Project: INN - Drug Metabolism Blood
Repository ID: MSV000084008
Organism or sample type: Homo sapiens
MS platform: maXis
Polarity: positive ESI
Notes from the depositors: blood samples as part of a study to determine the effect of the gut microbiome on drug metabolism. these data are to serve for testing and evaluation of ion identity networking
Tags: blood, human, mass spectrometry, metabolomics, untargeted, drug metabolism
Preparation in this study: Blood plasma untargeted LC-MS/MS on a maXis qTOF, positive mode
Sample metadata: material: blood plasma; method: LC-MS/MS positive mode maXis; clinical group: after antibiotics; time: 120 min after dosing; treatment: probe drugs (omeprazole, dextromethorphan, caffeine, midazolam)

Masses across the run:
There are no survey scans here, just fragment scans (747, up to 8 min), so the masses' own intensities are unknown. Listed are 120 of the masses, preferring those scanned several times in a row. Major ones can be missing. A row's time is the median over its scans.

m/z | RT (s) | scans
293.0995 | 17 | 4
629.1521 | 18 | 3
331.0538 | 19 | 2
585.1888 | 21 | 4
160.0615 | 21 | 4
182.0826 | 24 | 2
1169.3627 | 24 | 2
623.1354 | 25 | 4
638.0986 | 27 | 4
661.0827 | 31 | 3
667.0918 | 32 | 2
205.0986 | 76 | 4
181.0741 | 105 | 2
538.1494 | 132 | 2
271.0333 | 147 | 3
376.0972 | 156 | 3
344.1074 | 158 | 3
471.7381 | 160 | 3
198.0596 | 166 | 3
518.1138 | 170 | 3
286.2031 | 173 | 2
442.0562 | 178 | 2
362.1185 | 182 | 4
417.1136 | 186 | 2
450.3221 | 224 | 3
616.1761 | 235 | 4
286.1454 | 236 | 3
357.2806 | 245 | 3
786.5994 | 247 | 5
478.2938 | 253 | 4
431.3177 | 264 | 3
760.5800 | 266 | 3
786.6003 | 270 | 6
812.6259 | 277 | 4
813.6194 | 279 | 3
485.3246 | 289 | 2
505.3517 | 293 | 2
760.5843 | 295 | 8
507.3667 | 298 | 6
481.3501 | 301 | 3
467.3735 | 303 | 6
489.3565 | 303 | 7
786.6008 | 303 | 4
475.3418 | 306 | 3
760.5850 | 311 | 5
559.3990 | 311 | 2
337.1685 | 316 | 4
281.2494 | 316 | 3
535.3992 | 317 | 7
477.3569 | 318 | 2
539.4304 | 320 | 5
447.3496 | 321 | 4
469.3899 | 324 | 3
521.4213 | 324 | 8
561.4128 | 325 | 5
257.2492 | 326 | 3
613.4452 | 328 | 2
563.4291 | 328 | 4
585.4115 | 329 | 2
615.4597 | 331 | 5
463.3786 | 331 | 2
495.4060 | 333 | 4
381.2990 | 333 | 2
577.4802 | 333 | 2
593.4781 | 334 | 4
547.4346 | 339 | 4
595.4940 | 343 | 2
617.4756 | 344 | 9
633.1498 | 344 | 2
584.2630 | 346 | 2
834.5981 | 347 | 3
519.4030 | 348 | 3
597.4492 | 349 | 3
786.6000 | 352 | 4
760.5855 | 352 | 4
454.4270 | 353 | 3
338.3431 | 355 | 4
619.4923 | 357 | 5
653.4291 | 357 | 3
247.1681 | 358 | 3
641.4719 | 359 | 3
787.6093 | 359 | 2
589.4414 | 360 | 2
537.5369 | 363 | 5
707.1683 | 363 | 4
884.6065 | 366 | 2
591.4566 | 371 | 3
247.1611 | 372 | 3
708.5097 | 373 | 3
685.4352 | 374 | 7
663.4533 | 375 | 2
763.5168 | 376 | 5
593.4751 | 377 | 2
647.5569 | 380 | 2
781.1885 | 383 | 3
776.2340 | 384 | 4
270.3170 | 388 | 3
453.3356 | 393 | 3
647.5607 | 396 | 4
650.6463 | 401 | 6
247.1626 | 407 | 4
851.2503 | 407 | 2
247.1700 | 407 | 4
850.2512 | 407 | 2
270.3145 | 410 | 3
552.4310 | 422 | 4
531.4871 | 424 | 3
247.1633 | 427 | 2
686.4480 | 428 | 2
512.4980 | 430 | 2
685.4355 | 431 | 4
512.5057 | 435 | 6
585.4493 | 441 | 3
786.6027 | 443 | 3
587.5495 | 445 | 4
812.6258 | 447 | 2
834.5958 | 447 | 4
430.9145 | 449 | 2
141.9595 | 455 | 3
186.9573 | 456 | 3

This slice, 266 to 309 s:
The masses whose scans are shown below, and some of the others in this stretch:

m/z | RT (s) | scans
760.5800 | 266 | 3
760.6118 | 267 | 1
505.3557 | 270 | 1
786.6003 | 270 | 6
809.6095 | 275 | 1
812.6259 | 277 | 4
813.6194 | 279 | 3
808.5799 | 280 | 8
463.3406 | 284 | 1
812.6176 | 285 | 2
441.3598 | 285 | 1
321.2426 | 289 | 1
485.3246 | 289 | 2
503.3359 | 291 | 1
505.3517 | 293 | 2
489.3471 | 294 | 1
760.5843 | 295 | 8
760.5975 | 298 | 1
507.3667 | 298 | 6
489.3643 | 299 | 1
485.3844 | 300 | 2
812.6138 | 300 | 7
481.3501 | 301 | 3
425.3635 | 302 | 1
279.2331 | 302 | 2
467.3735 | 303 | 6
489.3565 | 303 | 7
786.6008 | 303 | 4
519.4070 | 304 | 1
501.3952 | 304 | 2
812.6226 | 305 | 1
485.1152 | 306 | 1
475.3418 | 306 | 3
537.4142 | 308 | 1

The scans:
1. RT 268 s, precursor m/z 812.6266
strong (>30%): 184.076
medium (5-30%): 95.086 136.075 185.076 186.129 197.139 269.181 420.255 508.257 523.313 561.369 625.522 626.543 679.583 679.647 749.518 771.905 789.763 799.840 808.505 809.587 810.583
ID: Likely formula C46H86NO8P ([M+H]+, ion C46H87NO8P+). A better scan would help confirm this. Confidence 0.72.
Peak formulas, by exact mass:
  95.086 C7H11+
  136.075 C8H10NO+
  186.129 C13H16N+
  625.522 C34H74O7P+
  679.583 C42H80O4P+

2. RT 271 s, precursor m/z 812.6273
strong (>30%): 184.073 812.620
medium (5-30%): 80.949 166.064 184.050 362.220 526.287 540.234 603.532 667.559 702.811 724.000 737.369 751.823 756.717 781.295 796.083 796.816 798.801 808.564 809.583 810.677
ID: A weak lead: PC 38:3, C46H86NO8P, [M+H]+. A better scan would help confirm this. Confidence 0.67.
Peak formulas, by exact mass:
  166.064 C5H13NO3P+
  184.073 C5H15NO4P+
  812.620 precursor

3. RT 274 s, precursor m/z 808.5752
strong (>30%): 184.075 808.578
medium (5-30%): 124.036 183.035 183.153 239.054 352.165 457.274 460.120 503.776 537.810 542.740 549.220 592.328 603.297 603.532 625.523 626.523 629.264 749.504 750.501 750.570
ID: Composition C44H84NNaO8P+; not identified further. Confidence 0.95. Class: Glycerophospholipids. Another ion of the same compound would help confirm this.
Peak formulas, by exact mass:
  124.036 C4H7NNaO2+
  352.165 C16H28NNaO4P+
  750.501 C40H74NNaO8P+ (loss of C4H10)

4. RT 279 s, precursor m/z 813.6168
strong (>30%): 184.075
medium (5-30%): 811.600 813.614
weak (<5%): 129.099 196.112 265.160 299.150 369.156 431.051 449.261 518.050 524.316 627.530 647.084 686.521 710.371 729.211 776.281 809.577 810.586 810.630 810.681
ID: A weak lead: PC 38:3, C46H86NO8P, [M+H]+. The selected precursor is its M+1 isotope peak. Confidence 0.53.

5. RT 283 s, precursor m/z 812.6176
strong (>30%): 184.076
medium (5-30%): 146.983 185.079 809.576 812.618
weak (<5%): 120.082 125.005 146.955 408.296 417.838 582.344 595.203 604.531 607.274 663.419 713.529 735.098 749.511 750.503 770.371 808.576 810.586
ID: Likely formula C46H86NO8P ([M+H]+, ion C46H87NO8P+). Confidence 0.98. Class: Glycerophospholipids.

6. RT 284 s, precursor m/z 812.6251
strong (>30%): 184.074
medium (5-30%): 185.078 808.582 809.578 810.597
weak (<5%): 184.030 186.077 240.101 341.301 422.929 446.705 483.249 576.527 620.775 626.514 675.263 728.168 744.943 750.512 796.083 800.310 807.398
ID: Likely the lipid PC 38:3 (C46H86NO8P, [M+H]+). A better scan would help confirm this. Confidence 0.88.
Peak formulas, by exact mass:
  184.074 C5H15NO4P+

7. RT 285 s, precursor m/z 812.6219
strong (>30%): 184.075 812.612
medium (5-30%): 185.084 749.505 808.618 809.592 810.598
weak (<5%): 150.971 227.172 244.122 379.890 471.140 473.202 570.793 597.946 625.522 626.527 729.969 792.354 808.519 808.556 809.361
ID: Likely the lipid PC 38:3 (C46H86NO8P, [M+H]+). A better scan would help confirm this. Confidence 0.89.
Peak formulas, by exact mass:
  185.084 C9H13O4+
  626.527 C37H73NO4P+
  812.612 precursor

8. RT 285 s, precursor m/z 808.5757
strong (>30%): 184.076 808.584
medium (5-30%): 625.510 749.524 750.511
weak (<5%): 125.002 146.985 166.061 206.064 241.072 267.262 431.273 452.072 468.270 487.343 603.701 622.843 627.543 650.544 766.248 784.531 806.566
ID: Tentative composition C42H83NO11P+. Confidence 0.58. Class: Glycerophospholipids.
Peak formulas, by exact mass:
  125.002 C2H6O4P+
  146.985 C4H4O4P+
  241.072 C11H13O6+
  808.584 precursor
Ranked candidates:
  CCCCCCCCCCCCCCCC(=O)OCC(COP(=O)([O-])OCC[N+](C)(C)C)OC(=O)CCCCCCCC1OOC(CCCCCCCC)O1 as [M+H]+ 38%
  CCCCCCCCCCCCCCCC(=O)OCC(COP(=O)(O)OCC[N+](C)(C)C)OC(=O)CCCCCCCC1OOOC1CCCCCCCC as [M]+ 5%
  other 57%

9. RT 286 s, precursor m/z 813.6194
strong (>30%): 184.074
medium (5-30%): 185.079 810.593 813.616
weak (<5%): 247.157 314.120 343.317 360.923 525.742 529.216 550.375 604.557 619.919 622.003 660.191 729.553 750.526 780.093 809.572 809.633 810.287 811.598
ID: Likely the lipid PC 38:3 (C46H86NO8P, [M+H]+). The selected precursor is its M+1 isotope peak. Confidence 0.86.

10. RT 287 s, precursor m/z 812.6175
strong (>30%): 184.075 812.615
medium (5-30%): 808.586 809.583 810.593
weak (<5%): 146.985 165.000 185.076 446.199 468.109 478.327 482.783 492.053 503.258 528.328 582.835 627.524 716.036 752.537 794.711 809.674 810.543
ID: Likely formula C46H86NO8P ([M+H]+, ion C46H87NO8P+). Confidence 0.97. Class: Glycerophospholipids.

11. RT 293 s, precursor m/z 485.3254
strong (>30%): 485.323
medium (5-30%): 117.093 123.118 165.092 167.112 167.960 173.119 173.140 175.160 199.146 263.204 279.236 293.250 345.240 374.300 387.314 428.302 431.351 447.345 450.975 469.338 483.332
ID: Tentative composition C28H46NaO5+. Another ion of the same compound would help confirm this.

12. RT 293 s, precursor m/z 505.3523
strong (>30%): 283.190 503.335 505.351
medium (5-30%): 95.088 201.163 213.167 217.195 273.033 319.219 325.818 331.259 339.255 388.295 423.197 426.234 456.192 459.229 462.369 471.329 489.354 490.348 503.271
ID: Tentative composition C28H50NaO6+. A better scan would help confirm this.

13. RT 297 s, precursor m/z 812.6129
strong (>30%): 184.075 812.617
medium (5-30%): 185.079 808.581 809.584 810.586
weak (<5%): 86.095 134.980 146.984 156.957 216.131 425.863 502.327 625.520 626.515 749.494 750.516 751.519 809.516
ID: [M+H]+ of PC 38:3, C46H86NO8P. A better scan would help confirm this. Confidence 0.93.

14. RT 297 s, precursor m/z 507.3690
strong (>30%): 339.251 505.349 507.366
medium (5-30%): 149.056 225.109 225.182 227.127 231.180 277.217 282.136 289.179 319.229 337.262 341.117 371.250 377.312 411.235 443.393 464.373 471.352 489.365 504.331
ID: Tentative composition C28H52NaO6+. A better scan would help confirm this.

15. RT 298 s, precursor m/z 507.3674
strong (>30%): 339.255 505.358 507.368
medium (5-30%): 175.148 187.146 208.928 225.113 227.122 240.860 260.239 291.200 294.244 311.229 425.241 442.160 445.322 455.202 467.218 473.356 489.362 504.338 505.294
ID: Tentative composition C28H52NaO6+. A better scan would help confirm this.

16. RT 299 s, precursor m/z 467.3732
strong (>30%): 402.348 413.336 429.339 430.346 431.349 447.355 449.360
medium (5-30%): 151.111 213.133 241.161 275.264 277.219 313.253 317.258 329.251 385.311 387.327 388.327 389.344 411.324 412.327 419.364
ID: Tentative composition C28H51O5+. A better scan would help confirm this.

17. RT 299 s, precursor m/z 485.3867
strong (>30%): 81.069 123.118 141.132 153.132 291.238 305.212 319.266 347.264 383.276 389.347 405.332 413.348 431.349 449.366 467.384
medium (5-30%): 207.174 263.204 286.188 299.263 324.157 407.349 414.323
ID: Mass differences fit 2 H2O to 449.366. Small ions: 123.118 C9H15+. No confident formula. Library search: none.

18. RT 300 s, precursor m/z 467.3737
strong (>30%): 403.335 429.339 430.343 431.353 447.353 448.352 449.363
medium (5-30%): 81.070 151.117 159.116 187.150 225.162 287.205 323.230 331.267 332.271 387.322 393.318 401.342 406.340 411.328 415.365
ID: Tentative composition C28H51O5+. A better scan would help confirm this.

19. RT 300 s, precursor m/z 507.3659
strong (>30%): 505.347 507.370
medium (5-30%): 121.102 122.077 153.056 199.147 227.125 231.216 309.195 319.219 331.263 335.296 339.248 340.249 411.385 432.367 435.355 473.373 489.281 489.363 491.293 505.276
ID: Tentative composition C28H52NaO6+. A better scan would help confirm this.

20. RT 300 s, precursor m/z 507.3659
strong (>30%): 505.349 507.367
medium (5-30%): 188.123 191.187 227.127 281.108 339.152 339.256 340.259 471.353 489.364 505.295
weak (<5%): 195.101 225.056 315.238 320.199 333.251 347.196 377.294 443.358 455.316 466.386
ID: Tentative composition C28H52NaO6+. A better scan would help confirm this.

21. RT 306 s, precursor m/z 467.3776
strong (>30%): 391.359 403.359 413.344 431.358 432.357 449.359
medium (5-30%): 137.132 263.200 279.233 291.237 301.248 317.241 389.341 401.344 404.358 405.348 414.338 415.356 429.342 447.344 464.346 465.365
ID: Tentative composition C28H51O5+. A better scan would help confirm this.

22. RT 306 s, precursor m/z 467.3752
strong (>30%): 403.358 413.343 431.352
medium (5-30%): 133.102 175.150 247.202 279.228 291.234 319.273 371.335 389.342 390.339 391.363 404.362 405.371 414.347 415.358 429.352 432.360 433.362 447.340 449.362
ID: Tentative composition C28H51O5+. Confidence 0.57.
Peak formulas, by exact mass:
  133.102 C10H13+
  175.150 C13H19+
  291.234 C19H31O2+
  371.335 C26H43O+
  389.342 C26H45O2+ (loss of C2H6O3)
  391.363 C26H47O2+ (loss of C2H4O3)
  403.358 C27H47O2+ (loss of CH2O2 + H2O)
  405.371 C27H49O2+ (loss of CH2O3)
  413.343 C28H45O2+ (loss of 3 H2O)
  431.352 C28H47O3+ (loss of 2 H2O)
  449.362 C28H49O4+ (loss of H2O)

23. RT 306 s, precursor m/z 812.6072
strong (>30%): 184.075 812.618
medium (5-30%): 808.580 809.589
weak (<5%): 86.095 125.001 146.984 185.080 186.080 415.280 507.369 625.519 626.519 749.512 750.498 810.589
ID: Likely formula C46H86NO8P ([M+H]+, ion C46H87NO8P+). Confidence 0.97. Class: Glycerophospholipids.

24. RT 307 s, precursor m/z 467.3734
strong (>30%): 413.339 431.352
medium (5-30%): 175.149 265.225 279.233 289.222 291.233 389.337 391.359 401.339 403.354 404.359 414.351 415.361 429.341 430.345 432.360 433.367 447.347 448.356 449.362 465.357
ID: Tentative composition C28H51O5+. Confidence 0.57.
Peak formulas, by exact mass:
  175.149 C13H19+
  279.233 C18H31O2+
  291.233 C19H31O2+
  391.359 C26H47O2+ (loss of C2H4O3)
  431.352 C28H47O3+ (loss of 2 H2O)
  449.362 C28H49O4+ (loss of H2O)

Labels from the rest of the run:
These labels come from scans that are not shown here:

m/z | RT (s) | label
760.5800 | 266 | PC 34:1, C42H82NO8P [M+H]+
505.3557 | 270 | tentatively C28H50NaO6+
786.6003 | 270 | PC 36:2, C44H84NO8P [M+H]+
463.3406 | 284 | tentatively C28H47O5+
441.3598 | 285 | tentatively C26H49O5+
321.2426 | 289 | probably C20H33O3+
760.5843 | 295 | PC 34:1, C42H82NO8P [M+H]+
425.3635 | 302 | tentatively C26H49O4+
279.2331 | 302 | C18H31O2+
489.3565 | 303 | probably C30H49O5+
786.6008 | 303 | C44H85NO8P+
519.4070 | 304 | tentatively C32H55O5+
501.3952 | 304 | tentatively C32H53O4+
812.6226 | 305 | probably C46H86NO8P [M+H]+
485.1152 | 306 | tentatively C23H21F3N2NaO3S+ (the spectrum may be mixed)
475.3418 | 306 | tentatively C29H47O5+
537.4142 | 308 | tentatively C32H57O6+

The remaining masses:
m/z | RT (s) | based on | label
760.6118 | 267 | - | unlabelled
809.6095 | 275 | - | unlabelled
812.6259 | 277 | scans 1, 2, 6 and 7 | likely PC 38:3, C46H86NO8P [M+H]+
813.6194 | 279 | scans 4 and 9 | perhaps an isotope peak of C46H87NO8P+
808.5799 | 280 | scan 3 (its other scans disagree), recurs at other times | probably C44H84NNaO8P+ (perhaps background, or a peak's tail)
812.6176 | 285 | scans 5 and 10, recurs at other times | probably C46H86NO8P [M+H]+ (perhaps background, or a peak's tail)
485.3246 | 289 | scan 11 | tentatively C28H46NaO5+
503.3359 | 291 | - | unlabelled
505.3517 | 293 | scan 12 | tentatively C28H50NaO6+
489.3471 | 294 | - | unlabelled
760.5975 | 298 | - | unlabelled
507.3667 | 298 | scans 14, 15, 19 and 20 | tentatively C28H52NaO6+
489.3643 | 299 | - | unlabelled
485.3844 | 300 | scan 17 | unlabelled
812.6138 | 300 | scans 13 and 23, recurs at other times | likely PC 38:3, C46H86NO8P [M+H]+ (perhaps background, or a peak's tail)
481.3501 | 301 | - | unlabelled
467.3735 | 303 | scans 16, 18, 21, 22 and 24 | tentatively C28H51O5+